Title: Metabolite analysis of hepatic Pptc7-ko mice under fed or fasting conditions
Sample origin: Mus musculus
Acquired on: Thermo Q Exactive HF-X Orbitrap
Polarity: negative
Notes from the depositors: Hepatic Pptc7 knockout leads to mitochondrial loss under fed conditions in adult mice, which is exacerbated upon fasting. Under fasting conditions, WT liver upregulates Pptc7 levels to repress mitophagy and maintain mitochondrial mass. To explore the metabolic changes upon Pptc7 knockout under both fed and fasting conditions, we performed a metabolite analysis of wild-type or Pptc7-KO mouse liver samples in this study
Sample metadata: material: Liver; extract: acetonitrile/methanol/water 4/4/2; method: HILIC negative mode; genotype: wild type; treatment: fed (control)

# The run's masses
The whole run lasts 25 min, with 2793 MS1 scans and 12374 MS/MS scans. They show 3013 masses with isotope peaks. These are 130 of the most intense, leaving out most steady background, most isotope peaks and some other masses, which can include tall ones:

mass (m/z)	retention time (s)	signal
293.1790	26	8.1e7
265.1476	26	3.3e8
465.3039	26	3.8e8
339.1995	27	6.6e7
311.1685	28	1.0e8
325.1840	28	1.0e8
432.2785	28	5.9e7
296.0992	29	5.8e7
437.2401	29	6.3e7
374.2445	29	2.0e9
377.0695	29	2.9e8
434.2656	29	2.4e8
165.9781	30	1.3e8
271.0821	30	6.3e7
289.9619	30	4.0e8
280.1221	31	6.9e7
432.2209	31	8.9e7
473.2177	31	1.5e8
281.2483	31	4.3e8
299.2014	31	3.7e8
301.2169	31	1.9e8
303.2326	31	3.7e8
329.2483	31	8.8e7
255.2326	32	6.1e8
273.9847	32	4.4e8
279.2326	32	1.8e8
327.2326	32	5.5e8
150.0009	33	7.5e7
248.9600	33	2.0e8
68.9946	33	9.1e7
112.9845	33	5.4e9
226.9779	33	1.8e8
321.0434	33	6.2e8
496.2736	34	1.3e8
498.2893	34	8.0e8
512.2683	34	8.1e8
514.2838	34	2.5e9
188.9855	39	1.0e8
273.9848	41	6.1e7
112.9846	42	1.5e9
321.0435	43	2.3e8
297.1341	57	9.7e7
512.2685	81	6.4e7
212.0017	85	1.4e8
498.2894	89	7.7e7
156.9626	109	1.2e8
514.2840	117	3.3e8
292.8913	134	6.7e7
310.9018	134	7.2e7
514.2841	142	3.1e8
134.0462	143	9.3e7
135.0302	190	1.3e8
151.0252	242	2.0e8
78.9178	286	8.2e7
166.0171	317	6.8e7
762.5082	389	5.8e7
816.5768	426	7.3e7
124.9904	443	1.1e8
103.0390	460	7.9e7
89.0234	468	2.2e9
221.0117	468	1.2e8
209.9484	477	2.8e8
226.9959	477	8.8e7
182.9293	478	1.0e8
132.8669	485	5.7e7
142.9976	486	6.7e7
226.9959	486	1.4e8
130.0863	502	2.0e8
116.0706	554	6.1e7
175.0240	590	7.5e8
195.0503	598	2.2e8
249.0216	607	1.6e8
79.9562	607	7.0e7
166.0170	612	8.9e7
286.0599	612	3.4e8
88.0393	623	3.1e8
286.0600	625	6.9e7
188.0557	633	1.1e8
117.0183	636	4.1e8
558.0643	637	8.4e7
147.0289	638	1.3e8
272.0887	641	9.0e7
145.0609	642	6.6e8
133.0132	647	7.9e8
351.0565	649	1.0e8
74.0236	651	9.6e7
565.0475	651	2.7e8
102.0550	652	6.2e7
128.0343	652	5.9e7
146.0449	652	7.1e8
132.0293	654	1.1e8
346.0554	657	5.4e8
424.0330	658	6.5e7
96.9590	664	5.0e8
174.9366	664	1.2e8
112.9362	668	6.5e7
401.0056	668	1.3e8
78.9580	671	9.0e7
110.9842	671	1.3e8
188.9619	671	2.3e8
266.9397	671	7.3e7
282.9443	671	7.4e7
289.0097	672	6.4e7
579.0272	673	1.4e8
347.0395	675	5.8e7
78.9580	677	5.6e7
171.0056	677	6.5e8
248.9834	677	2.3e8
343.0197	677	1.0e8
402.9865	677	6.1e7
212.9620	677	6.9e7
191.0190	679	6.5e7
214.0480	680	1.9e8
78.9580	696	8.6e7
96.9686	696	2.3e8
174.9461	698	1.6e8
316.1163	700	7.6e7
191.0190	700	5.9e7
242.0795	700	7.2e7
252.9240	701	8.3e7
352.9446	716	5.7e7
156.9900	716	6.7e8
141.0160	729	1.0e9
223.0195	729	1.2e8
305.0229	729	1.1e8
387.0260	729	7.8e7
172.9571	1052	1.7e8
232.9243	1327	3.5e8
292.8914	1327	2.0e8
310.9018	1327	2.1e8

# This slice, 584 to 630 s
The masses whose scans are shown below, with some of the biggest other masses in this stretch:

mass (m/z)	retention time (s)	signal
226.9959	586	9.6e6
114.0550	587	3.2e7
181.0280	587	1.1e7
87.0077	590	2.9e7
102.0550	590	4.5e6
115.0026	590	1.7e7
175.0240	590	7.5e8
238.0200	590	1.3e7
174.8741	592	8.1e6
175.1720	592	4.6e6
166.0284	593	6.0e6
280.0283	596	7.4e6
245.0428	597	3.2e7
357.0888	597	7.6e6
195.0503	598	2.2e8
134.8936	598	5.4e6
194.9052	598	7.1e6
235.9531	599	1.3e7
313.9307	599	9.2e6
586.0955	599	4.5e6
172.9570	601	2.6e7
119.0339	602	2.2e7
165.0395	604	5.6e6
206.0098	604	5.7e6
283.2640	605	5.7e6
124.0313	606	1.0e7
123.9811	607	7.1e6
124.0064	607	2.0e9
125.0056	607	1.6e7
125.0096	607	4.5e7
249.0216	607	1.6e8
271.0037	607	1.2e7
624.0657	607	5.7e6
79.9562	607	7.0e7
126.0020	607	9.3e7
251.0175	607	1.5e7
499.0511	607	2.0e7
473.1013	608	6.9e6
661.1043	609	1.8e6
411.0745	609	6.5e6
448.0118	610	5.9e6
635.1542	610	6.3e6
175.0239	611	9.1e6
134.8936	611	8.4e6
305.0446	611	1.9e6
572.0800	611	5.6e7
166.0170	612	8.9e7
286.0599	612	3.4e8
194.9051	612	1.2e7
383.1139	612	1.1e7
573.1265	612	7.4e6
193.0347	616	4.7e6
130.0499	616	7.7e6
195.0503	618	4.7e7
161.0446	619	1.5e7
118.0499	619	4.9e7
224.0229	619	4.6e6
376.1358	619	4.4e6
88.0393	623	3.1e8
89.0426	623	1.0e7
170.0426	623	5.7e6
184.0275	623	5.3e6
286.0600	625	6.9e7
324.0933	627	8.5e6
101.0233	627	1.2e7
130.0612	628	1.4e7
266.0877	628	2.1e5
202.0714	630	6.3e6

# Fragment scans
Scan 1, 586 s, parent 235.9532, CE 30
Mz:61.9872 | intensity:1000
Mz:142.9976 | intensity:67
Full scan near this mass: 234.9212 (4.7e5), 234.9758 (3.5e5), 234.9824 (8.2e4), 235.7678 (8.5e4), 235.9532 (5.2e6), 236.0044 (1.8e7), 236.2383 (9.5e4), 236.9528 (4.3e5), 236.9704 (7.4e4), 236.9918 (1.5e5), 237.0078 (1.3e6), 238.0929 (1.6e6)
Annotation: Likely inorganic or metal-containing ion. A better scan would help confirm this. The spectrum may be mixed.

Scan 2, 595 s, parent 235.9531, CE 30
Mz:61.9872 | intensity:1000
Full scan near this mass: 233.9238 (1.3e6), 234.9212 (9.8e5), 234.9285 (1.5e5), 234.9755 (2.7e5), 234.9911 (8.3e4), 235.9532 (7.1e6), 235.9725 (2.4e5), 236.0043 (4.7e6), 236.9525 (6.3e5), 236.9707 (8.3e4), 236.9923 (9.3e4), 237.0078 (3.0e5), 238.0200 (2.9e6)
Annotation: Likely inorganic or metal-containing ion. A better scan would help confirm this.

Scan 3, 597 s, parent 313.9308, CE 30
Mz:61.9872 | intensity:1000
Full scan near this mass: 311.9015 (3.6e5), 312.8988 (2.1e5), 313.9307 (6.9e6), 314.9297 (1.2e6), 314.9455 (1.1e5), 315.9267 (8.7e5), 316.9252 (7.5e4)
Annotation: Likely inorganic or metal-containing ion. A better scan would help confirm this.

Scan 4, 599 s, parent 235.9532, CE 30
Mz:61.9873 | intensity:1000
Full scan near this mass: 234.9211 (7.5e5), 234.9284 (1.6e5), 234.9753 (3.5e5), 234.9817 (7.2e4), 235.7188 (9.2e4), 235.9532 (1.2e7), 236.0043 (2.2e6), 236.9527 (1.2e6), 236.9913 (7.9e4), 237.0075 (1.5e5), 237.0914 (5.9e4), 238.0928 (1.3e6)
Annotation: Likely inorganic or metal-containing ion.

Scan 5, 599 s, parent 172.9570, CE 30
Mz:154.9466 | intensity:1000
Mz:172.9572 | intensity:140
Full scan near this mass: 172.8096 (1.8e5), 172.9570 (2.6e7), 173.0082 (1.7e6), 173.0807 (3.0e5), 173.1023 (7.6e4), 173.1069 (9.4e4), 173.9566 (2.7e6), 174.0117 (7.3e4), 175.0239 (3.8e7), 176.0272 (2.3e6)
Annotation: Mass differences fit H2O to 154.9466. Candidate ion formulas, none certain: C5H2ClN2OS- 0.22. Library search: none.

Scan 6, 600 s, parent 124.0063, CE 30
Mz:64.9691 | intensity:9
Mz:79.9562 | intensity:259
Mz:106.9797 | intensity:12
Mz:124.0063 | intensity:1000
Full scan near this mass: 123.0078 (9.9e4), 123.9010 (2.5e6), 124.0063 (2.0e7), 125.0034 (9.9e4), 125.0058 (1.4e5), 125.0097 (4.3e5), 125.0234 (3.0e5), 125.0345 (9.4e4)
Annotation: Likely inorganic or metal-containing ion.

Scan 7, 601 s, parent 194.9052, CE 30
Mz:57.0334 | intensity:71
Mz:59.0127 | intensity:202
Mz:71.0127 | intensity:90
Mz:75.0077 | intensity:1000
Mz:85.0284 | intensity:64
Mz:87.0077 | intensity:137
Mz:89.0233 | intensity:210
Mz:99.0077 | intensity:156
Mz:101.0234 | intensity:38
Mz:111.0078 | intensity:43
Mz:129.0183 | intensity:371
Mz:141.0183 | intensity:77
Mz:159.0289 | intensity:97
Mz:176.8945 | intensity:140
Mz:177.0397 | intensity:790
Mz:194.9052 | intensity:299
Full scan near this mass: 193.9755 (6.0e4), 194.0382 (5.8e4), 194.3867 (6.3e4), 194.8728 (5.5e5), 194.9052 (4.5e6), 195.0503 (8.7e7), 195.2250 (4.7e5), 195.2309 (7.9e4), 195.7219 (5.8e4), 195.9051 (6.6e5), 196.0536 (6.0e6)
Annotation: No confident formula. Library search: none. The spectrum may be mixed.

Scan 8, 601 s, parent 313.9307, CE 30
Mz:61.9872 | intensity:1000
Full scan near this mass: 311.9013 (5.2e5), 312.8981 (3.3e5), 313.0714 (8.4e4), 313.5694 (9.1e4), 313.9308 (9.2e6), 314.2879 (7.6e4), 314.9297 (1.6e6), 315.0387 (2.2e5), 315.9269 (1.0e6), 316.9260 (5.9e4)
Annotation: Likely inorganic or metal-containing ion.

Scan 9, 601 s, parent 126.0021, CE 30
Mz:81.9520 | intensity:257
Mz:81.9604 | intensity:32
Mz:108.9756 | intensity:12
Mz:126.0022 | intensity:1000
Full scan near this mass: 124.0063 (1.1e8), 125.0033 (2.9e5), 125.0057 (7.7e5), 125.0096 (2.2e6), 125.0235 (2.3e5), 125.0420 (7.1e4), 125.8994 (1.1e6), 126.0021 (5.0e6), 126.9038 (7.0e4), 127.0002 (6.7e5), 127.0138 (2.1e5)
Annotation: Likely inorganic or metal-containing ion.

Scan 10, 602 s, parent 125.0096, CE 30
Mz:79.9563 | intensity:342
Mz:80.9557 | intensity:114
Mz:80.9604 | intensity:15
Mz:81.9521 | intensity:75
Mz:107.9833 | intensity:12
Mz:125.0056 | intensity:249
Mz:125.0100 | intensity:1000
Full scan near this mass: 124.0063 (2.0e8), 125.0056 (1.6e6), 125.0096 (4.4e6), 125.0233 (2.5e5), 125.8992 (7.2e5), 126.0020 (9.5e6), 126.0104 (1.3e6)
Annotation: Likely inorganic or metal-containing ion.

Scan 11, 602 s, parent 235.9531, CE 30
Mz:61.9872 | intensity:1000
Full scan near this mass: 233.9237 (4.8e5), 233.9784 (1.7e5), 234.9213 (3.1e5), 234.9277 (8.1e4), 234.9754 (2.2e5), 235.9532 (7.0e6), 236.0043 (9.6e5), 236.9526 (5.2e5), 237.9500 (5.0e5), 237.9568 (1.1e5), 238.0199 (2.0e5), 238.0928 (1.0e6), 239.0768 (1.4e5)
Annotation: Likely inorganic or metal-containing ion. A better scan would help confirm this.

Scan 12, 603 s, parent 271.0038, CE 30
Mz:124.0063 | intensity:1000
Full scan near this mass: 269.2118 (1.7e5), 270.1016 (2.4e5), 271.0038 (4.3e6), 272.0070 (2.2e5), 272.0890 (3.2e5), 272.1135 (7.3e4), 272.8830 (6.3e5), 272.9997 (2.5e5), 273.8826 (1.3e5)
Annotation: Best ion formula, uncertain: C4H12N2NaO6S2-. Another ion of the same compound would help confirm this.
Assigned peaks: 124.0063 = C2H6NO3S-

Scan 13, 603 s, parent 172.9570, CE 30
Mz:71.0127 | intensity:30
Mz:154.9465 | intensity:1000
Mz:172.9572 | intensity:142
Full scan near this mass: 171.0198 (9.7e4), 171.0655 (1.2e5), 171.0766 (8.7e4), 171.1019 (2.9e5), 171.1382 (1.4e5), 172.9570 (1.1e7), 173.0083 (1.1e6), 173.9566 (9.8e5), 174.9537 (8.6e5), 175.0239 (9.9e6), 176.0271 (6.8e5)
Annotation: Likely inorganic or metal-containing ion.

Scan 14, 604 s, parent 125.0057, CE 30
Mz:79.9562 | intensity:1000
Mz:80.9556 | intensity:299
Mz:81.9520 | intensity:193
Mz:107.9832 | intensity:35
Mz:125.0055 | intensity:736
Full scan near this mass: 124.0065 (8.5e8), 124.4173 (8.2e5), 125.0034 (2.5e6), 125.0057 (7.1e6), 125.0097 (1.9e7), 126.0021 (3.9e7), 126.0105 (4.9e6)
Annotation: Likely inorganic or metal-containing ion. The spectrum may be mixed.

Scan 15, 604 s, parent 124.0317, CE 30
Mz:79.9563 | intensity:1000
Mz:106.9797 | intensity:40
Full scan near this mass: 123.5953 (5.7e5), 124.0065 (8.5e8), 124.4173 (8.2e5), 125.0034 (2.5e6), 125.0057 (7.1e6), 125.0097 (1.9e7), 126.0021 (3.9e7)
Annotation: Likely inorganic or metal-containing ion. The spectrum may be mixed.

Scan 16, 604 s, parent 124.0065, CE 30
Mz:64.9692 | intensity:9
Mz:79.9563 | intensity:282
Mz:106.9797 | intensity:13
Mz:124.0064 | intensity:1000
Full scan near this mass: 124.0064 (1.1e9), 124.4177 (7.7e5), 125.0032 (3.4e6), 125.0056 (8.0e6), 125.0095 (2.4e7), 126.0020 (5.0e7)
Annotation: Likely inorganic or metal-containing ion.

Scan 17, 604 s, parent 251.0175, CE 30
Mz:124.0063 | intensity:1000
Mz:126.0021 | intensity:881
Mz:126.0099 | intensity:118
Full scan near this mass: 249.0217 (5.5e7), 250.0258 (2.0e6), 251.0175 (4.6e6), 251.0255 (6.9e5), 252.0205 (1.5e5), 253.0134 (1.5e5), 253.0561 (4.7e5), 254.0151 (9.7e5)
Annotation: Best ion formula, uncertain: C4H13N2O6S2-. What was isolated is the M+2 isotope of that ion.

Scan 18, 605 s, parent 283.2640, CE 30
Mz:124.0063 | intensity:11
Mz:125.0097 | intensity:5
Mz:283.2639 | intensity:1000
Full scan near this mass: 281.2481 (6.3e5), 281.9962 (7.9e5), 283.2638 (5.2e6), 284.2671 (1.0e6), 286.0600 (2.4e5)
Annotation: Best ion formula, uncertain: C18H35O2-.

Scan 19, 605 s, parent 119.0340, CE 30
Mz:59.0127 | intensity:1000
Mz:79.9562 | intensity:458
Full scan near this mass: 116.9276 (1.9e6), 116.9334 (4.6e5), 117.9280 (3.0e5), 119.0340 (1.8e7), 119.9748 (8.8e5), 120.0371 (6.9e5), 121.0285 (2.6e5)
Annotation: Best ion formula, uncertain: C4H7O4-. Another ion of the same compound would help confirm this.
Assigned peaks: 59.0127 = C2H3O2- (loss of C2H4O2)

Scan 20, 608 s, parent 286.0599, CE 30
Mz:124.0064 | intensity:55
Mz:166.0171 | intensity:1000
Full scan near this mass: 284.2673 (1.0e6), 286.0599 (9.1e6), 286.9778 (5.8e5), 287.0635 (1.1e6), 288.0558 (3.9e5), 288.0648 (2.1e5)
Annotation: Likely formula C8H17NO8S ([M-H]-, ion C8H16NO8S-).
Assigned peaks: 124.0064 = C2H6NO3S- | 166.0171 = C4H8NO4S-
Candidates for C8H17NO8S [M-H]-, with the chance of each: 11% O=S(=O)(O)CCNC1OC(CO)C(O)C(O)C1O | 6% O=CC(NCCS(=O)(=O)O)C(O)C(O)C(O)CO (in silico) | 4% O=C(CNCCS(=O)(=O)O)C(O)C(O)C(O)CO | 79% none of these

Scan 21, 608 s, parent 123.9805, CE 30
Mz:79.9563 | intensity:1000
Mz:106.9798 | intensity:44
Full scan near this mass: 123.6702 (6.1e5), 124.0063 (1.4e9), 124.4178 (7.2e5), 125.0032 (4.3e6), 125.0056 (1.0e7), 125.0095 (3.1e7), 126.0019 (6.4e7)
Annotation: Likely inorganic or metal-containing ion. The spectrum may be mixed.

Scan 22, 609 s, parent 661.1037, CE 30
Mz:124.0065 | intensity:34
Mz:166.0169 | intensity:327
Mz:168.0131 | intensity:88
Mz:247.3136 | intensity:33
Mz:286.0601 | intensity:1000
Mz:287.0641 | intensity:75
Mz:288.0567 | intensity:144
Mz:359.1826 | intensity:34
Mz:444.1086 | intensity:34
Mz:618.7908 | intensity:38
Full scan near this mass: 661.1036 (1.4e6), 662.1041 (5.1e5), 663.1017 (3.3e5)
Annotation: No confident formula. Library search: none.

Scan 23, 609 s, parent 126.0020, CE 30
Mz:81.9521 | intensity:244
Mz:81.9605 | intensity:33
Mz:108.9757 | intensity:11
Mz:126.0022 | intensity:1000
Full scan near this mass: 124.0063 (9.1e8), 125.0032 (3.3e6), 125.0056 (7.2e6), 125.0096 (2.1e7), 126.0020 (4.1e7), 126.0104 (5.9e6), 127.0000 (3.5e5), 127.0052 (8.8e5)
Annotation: Likely inorganic or metal-containing ion.

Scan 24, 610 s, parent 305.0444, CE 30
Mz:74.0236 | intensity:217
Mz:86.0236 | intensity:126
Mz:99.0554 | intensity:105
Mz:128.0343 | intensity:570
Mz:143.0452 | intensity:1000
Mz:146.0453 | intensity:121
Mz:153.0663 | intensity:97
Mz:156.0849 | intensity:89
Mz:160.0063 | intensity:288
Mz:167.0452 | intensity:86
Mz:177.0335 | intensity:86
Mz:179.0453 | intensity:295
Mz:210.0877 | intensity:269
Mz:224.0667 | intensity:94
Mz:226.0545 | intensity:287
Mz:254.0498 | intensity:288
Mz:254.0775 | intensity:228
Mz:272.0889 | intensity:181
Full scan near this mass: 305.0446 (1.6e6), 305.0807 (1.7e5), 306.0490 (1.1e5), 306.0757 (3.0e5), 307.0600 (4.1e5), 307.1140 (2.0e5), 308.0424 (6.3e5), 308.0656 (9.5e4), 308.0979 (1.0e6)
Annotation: Likely formula C10H14N2O7S ([M-H]-, ion C10H13N2O7S-). Class: Carboxylic acids and derivatives. A better scan would help confirm this.
Assigned peaks: 74.0236 = C2H4NO2- | 86.0236 = C3H4NO2- | 99.0554 = C4H7N2O- | 128.0343 = C5H6NO3- | 143.0452 = C5H7N2O3- | 146.0453 = C5H8NO4- | 153.0663 = C7H9N2O2- | 160.0063 = C5H6NO3S- | 167.0452 = C7H7N2O3- | 177.0335 = C5H9N2O3S- | 179.0453 = C8H7N2O3-
Candidates for C10H14N2O7S [M-H]-, with the chance of each: 14% N-(4-oxoglutaryl)-cysteinylglycine, O=C(O)CNC(=O)C(CS)NC(=O)CCC(=O)C(=O)O | 86% none of these

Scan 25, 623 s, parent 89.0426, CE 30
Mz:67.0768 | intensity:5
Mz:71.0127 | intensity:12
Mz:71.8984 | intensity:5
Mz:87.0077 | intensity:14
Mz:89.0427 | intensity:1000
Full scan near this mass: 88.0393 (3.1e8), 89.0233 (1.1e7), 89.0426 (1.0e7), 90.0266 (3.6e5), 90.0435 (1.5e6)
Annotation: Best ion formula, uncertain: C4H9S-. The spectrum may be mixed.

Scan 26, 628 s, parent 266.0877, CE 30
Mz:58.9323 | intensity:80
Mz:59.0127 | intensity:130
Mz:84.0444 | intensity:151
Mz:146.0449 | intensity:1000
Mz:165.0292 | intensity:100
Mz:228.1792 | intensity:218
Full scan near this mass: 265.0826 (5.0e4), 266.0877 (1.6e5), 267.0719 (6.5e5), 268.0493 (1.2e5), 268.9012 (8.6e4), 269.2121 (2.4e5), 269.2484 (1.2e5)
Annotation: Best ion formula, uncertain: C9H16NO8-.
Assigned peaks: 59.0127 = C2H3O2- | 84.0444 = C4H6NO- | 146.0449 = C5H8NO4-
Candidates for C9H17NO8 [M-H]-, with the chance of each: 22% 5-amino-4,6,7,8,9-pentahydroxy-2-oxononanoic acid, NC(C(O)CC(=O)C(=O)O)C(O)C(O)C(O)CO | 3% NC(COCC1OC(O)C(O)C(O)C1O)C(=O)O | 75% none of these

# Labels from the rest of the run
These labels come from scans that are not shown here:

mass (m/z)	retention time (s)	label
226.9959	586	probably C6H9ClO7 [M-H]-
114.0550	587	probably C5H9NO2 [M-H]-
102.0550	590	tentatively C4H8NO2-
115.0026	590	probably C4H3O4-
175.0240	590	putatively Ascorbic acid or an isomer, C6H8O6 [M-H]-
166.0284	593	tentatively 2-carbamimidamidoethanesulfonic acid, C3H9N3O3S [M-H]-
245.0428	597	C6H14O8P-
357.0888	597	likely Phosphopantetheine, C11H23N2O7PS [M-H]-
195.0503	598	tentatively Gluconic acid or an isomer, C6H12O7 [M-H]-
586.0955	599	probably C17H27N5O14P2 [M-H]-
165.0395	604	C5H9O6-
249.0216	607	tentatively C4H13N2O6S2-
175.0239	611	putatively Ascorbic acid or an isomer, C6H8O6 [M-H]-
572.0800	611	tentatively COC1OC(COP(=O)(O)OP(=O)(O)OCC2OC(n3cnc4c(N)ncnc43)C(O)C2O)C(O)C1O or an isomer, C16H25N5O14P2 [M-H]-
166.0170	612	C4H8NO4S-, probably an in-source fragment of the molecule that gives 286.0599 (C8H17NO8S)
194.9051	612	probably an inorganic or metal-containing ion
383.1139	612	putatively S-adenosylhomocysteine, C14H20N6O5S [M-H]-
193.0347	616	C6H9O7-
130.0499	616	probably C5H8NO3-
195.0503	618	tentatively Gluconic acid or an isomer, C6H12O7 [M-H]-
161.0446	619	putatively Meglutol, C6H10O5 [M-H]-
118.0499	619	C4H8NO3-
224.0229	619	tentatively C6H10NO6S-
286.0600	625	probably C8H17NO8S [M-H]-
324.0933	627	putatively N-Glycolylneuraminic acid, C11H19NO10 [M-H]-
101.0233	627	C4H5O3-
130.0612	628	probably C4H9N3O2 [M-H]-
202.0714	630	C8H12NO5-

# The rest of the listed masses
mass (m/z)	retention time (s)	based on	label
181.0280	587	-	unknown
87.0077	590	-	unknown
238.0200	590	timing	probably [M+NO3]- of the molecule that gives 175.0240 (putatively Ascorbic acid or an isomer)
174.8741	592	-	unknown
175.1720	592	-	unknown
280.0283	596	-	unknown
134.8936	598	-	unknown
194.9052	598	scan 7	unknown
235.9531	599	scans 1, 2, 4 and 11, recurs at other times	probably an inorganic or metal-containing ion (perhaps background, or a peak's tail)
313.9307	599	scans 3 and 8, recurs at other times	probably an inorganic or metal-containing ion (perhaps background, or a peak's tail)
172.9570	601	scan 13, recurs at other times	probably an inorganic or metal-containing ion (perhaps background, or a peak's tail)
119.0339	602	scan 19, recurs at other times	tentatively C4H7O4- (perhaps background, or a peak's tail)
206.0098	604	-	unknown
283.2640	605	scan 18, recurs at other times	tentatively C18H35O2- (perhaps background, or a peak's tail)
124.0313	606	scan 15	probably an inorganic or metal-containing ion
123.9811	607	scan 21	probably an inorganic or metal-containing ion
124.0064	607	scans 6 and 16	probably an inorganic or metal-containing ion
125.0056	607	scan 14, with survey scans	probably an isotope peak of 124.0064
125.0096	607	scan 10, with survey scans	probably an isotope peak of 124.0064
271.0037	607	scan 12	tentatively C4H12N2NaO6S2-
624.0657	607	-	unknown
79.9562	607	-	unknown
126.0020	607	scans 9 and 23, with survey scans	probably an isotope peak of 124.0064
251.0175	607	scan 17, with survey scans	probably an isotope peak of 249.0216
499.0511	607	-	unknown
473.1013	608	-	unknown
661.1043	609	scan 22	unknown
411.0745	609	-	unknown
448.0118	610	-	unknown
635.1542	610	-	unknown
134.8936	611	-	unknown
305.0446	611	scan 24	probably C10H14N2O7S [M-H]-
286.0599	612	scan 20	probably C8H17NO8S [M-H]-
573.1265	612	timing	probably [2M-H]- of the molecule that gives 286.0599 (C8H17NO8S)
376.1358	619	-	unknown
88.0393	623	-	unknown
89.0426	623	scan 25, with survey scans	probably an isotope peak of 88.0393, and not the ion that its scan alone suggests
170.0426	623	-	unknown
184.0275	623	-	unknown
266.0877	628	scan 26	tentatively C9H16NO8-

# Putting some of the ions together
- At 590 s, 2 masses probably come from one molecule, putatively Ascorbic acid or an isomer (C6H8O6): 175.0240 [M-H]- and 238.0200 [M+NO3]-.
- At 612 s, 3 masses probably come from one molecule, C8H17NO8S: 286.0599 [M-H]-, 573.1265 [2M-H]- and 166.0170 fragment.